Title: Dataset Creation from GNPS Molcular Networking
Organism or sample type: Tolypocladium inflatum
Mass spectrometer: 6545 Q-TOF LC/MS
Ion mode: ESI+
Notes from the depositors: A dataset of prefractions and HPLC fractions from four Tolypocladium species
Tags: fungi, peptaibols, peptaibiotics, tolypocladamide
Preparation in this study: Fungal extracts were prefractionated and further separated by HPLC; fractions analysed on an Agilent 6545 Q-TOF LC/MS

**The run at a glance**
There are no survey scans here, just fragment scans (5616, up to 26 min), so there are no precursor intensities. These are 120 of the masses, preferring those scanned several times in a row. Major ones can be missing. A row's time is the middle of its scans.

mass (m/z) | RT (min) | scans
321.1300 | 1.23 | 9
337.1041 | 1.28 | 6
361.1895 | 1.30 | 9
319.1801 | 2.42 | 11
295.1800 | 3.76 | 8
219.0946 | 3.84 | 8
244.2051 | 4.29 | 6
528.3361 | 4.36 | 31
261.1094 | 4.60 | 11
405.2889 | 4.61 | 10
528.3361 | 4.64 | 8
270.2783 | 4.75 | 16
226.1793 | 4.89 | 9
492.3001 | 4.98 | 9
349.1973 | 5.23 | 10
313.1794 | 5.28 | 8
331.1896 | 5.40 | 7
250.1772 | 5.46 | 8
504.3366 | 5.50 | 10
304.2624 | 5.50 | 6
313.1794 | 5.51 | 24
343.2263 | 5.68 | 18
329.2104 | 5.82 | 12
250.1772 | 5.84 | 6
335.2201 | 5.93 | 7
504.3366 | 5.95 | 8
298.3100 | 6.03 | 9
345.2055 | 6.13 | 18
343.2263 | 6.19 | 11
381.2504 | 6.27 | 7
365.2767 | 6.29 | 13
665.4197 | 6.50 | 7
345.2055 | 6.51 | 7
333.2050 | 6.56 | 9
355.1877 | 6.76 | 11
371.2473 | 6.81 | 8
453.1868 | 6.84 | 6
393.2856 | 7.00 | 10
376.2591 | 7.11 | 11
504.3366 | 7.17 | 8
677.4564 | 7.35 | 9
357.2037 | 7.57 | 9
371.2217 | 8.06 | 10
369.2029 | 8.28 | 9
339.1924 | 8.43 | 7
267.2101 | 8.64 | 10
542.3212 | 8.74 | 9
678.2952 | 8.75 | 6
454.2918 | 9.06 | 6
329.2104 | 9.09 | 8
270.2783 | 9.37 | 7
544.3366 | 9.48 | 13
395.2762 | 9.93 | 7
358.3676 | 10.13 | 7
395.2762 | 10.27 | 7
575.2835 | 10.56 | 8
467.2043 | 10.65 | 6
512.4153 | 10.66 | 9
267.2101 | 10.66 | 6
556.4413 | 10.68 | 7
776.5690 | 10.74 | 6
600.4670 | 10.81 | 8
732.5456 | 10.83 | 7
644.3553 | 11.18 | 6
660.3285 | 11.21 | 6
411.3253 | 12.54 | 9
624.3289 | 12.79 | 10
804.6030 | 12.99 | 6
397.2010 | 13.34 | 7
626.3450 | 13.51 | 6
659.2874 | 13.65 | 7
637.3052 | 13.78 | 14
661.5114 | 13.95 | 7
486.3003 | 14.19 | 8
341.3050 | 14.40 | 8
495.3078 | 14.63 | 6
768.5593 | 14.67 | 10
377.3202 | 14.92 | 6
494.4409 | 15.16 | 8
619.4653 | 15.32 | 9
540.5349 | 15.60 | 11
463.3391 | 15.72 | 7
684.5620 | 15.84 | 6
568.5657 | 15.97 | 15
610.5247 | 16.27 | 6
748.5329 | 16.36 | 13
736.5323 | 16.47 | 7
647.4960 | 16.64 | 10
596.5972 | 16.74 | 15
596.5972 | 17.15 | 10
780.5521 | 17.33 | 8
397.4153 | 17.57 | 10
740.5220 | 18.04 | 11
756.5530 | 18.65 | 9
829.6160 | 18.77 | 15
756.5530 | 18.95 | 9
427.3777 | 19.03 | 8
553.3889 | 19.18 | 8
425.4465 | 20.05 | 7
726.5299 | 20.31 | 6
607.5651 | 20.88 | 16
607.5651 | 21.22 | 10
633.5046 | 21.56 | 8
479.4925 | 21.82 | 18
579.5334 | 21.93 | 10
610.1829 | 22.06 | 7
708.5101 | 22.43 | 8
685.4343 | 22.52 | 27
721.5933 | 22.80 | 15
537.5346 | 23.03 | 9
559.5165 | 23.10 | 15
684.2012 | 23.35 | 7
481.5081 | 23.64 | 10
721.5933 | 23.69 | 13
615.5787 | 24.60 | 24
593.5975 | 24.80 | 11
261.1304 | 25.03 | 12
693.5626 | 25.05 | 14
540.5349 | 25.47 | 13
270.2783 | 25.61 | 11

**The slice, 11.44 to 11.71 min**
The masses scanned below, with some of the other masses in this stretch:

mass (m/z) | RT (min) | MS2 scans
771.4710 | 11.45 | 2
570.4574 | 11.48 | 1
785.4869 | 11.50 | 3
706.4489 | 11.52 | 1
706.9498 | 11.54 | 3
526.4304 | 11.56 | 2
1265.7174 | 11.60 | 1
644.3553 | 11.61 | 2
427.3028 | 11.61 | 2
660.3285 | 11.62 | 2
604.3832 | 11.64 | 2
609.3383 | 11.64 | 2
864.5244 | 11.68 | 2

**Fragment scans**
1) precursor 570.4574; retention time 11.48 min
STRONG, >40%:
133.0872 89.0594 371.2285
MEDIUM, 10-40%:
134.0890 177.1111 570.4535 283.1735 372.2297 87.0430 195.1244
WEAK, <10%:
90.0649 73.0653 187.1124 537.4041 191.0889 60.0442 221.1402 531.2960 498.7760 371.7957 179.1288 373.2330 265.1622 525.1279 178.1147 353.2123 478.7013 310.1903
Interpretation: Ion C29H64NO9+, likely [M+NH4]+ of C29H60O9; structure open.

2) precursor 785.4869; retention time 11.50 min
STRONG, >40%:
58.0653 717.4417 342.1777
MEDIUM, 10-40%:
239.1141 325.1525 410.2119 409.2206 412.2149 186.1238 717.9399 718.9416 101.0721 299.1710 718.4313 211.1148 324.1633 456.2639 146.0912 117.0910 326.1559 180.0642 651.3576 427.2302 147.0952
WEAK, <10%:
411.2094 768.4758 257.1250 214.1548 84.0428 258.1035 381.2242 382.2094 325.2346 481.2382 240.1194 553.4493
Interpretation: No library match. No confident formula. Fragments with one fitting formula: 117.0910 C6H13O2+, 58.0653 C3H8N+.

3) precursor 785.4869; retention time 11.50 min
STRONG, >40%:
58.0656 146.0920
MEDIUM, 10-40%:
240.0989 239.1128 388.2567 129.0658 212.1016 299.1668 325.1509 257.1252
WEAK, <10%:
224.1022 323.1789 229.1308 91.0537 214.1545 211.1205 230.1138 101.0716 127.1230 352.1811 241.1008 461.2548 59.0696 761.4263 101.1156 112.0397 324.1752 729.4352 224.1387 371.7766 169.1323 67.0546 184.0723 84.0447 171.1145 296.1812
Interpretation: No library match. No confident formula. Fragments with one fitting formula: 146.0920 C5H12N3O2+, 129.0658 C5H9N2O2+, 127.1230 C7H15N2+, 91.0537 C7H7+.

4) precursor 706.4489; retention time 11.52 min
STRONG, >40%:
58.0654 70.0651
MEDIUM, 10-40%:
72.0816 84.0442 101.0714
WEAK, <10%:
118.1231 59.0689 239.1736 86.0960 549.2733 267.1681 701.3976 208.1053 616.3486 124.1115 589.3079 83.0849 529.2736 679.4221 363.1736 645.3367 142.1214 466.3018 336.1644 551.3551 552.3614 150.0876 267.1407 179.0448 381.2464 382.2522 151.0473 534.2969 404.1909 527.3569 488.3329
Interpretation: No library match. No confident formula. Fragments with one fitting formula: 124.1115 C8H14N+, 86.0960 C5H12N+, 84.0442 C4H6NO+, 83.0849 C6H11+, 70.0651 C4H8N+, 58.0654 C3H8N+.

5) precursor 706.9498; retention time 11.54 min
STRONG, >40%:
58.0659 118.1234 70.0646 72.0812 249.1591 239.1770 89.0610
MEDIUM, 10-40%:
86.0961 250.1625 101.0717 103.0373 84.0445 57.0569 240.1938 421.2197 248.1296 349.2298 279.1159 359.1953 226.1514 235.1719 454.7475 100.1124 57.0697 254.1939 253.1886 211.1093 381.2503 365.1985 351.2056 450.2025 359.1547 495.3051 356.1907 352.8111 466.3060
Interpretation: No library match. No confident formula. Fragments with one fitting formula: 100.1124 C6H14N+, 86.0961 C5H12N+, 84.0445 C4H6NO+, 72.0812 C4H10N+, 70.0646 C4H8N+, 57.0697 C4H9+.

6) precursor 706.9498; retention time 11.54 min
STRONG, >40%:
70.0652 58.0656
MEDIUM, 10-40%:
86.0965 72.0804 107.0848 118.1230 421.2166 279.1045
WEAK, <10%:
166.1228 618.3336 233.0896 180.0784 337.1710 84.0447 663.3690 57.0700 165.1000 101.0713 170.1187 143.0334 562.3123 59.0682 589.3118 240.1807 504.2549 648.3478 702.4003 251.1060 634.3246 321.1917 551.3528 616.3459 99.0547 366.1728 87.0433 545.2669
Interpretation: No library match. No confident formula. Fragments with one fitting formula: 166.1228 C10H16NO+, 143.0334 C6H7O4+, 118.1230 C6H16NO+, 101.0713 C4H9N2O+, 86.0965 C5H12N+, 84.0447 C4H6NO+, 72.0804 C4H10N+, 70.0652 C4H8N+, 57.0700 C4H9+.

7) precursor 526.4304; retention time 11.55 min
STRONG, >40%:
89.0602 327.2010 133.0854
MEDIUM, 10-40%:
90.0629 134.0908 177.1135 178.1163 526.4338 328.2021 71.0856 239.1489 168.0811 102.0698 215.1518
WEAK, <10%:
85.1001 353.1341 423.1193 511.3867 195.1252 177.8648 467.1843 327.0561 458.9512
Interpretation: Ion C27H60NO8+, likely [M+NH4]+ of C27H56O8; structure open. Estimated probability 0.89. Likely class: Organooxygen compounds.
Candidates for C27H56O8 [M+NH4]+, with the chance of each:
  18% CCCCCCCCCCCCCOCCOCCOCCOCCOCCOCCOCCO
  6% CCCCCCCCCCCC(C)OCCOCCOCCOCCOCCOCCOCCO (in silico)
  76% other
Peak formulas, by exact mass:
  71.0856 C5H11+
  239.1489 C10H23O6+
  327.2010 C14H31O8+
  526.4338 C27H60NO8+ (precursor)

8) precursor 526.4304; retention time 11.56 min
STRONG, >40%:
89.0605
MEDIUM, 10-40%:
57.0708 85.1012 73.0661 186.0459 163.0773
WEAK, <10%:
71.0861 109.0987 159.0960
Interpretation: Ion C27H60NO8+, likely [M+NH4]+ of C27H56O8; structure open. A better scan would help confirm this. Estimated probability 0.83.
Candidates for C27H56O8 [M+NH4]+, with the chance of each:
  21% CCCCCCCCCCCCCOCCOCCOCCOCCOCCOCCOCCO
  5% CCCCCCCCCCCC(C)OCCOCCOCCOCCOCCOCCOCCO (in silico)
  74% other
Peak formulas, by exact mass:
  71.0861 C5H11+
  85.1012 C6H13+

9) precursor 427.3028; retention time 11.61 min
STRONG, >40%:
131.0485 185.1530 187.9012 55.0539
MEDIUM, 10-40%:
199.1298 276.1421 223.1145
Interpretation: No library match. No confident formula. Fragments with one fitting formula: 131.0485 C9H7O+, 55.0539 C4H7+.

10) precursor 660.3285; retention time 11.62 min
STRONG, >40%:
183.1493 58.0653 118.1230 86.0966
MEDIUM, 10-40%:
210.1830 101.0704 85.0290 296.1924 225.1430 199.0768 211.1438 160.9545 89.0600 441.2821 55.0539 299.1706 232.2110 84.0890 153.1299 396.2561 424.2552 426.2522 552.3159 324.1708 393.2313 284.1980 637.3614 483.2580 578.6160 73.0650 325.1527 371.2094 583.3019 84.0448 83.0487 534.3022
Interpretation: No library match. No confident formula. Fragments with one fitting formula: 101.0704 C4H9N2O+, 89.0600 C4H9O2+, 86.0966 C5H12N+, 83.0487 C5H7O+, 73.0650 C4H9O+, 58.0653 C3H8N+, 55.0539 C4H7+.

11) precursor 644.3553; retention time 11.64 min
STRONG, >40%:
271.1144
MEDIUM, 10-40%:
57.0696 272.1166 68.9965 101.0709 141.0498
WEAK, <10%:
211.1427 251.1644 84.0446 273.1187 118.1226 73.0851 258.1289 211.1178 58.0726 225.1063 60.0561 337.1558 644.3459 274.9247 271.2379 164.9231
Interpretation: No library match. No confident formula. Fragments with one fitting formula: 118.1226 C6H16NO+, 101.0709 C4H9N2O+, 84.0446 C4H6NO+, 57.0696 C4H9+.

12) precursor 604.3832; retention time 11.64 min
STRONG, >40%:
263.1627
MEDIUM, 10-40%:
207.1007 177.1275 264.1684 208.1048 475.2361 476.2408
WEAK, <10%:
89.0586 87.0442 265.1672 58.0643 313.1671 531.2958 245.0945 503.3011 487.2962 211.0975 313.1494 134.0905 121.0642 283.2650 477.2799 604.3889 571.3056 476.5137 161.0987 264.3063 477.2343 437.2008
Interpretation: The ion is C34H54NO8+.

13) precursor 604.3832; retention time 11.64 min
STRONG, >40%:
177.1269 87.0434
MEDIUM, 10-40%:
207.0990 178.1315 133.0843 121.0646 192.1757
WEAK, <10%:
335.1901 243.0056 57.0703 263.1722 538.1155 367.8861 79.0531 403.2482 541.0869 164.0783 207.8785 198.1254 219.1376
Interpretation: [M+NH4]+ of C34H50O8; best candidate, uncertain: Cc1cc(CCC(=O)OCCOCCOCCOC(=O)CCc2cc(C)c(O)c(C(C)(C)C)c2)cc(C(C)(C)C)c1O. Estimated probability 0.70. Likely class: Benzene and substituted derivatives.
Candidates for C34H50O8 [M+NH4]+, with the chance of each:
  70% Cc1cc(CCC(=O)OCCOCCOCCOC(=O)CCc2cc(C)c(O)c(C(C)(C)C)c2)cc(C(C)(C)C)c1O
  30% other
Peak formulas, by exact mass:
  57.0703 C4H9+
  87.0434 C4H7O2+
  121.0646 C8H9O+
  177.1269 C12H17O+

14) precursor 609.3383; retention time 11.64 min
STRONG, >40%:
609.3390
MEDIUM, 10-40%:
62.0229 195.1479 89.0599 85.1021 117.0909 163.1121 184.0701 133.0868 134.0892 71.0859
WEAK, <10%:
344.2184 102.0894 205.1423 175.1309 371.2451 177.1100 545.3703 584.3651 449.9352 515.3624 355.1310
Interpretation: Comes out with scan 13, and the two masses fit one molecule, C34H50O8, as [M+NH4]+ there and [M+Na]+ here. Going by this scan only: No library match. No confident formula. Fragments with one fitting formula: 117.0909 C6H13O2+, 89.0599 C4H9O2+.

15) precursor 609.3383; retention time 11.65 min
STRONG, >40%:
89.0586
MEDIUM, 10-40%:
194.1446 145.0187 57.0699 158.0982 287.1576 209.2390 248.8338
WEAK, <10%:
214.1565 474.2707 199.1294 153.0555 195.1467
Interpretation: Elutes with scan 13, and the two masses fit one molecule, C34H50O8, as [M+NH4]+ there and [M+Na]+ here. That would make the ion C34H50NaO8+.

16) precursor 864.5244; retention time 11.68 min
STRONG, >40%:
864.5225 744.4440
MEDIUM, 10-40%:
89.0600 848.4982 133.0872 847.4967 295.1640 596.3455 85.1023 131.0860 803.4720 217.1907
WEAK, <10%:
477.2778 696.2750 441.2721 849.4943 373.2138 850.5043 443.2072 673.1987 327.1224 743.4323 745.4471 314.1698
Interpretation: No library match. No confident formula. Precursor loses NH3 to 847.4967. Fragments with one fitting formula: 89.0600 C4H9O2+.

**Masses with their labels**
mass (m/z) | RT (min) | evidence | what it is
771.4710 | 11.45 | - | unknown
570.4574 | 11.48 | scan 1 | probably C29H60O9 [M+NH4]+
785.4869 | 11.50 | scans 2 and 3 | unknown
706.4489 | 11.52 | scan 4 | unknown
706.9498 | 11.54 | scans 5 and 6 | unknown
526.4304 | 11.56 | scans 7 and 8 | probably C27H56O8 [M+NH4]+
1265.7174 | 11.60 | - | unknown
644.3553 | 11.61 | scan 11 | unknown
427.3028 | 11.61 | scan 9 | unknown
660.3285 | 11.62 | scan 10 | unknown
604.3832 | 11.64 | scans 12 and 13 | tentatively Cc1cc(CCC(=O)OCCOCCOCCOC(=O)CCc2cc(C)c(O)c(C(C)(C)C)c2)cc(C(C)(C)C)c1O, C34H50O8 [M+NH4]+, usually a lab contaminant
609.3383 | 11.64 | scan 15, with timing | probably [M+Na]+ of the molecule that gives 604.3832 (C34H50O8), usually a lab contaminant
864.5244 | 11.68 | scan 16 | unknown

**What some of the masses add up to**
- At 11.64 min, 2 masses probably come from one molecule, tentatively Cc1cc(CCC(=O)OCCOCCOCCOC(=O)CCc2cc(C)c(O)c(C(C)(C)C)c2)cc(C(C)(C)C)c1O (C34H50O8), usually a lab contaminant: 604.3832 [M+NH4]+ and 609.3383 [M+Na]+.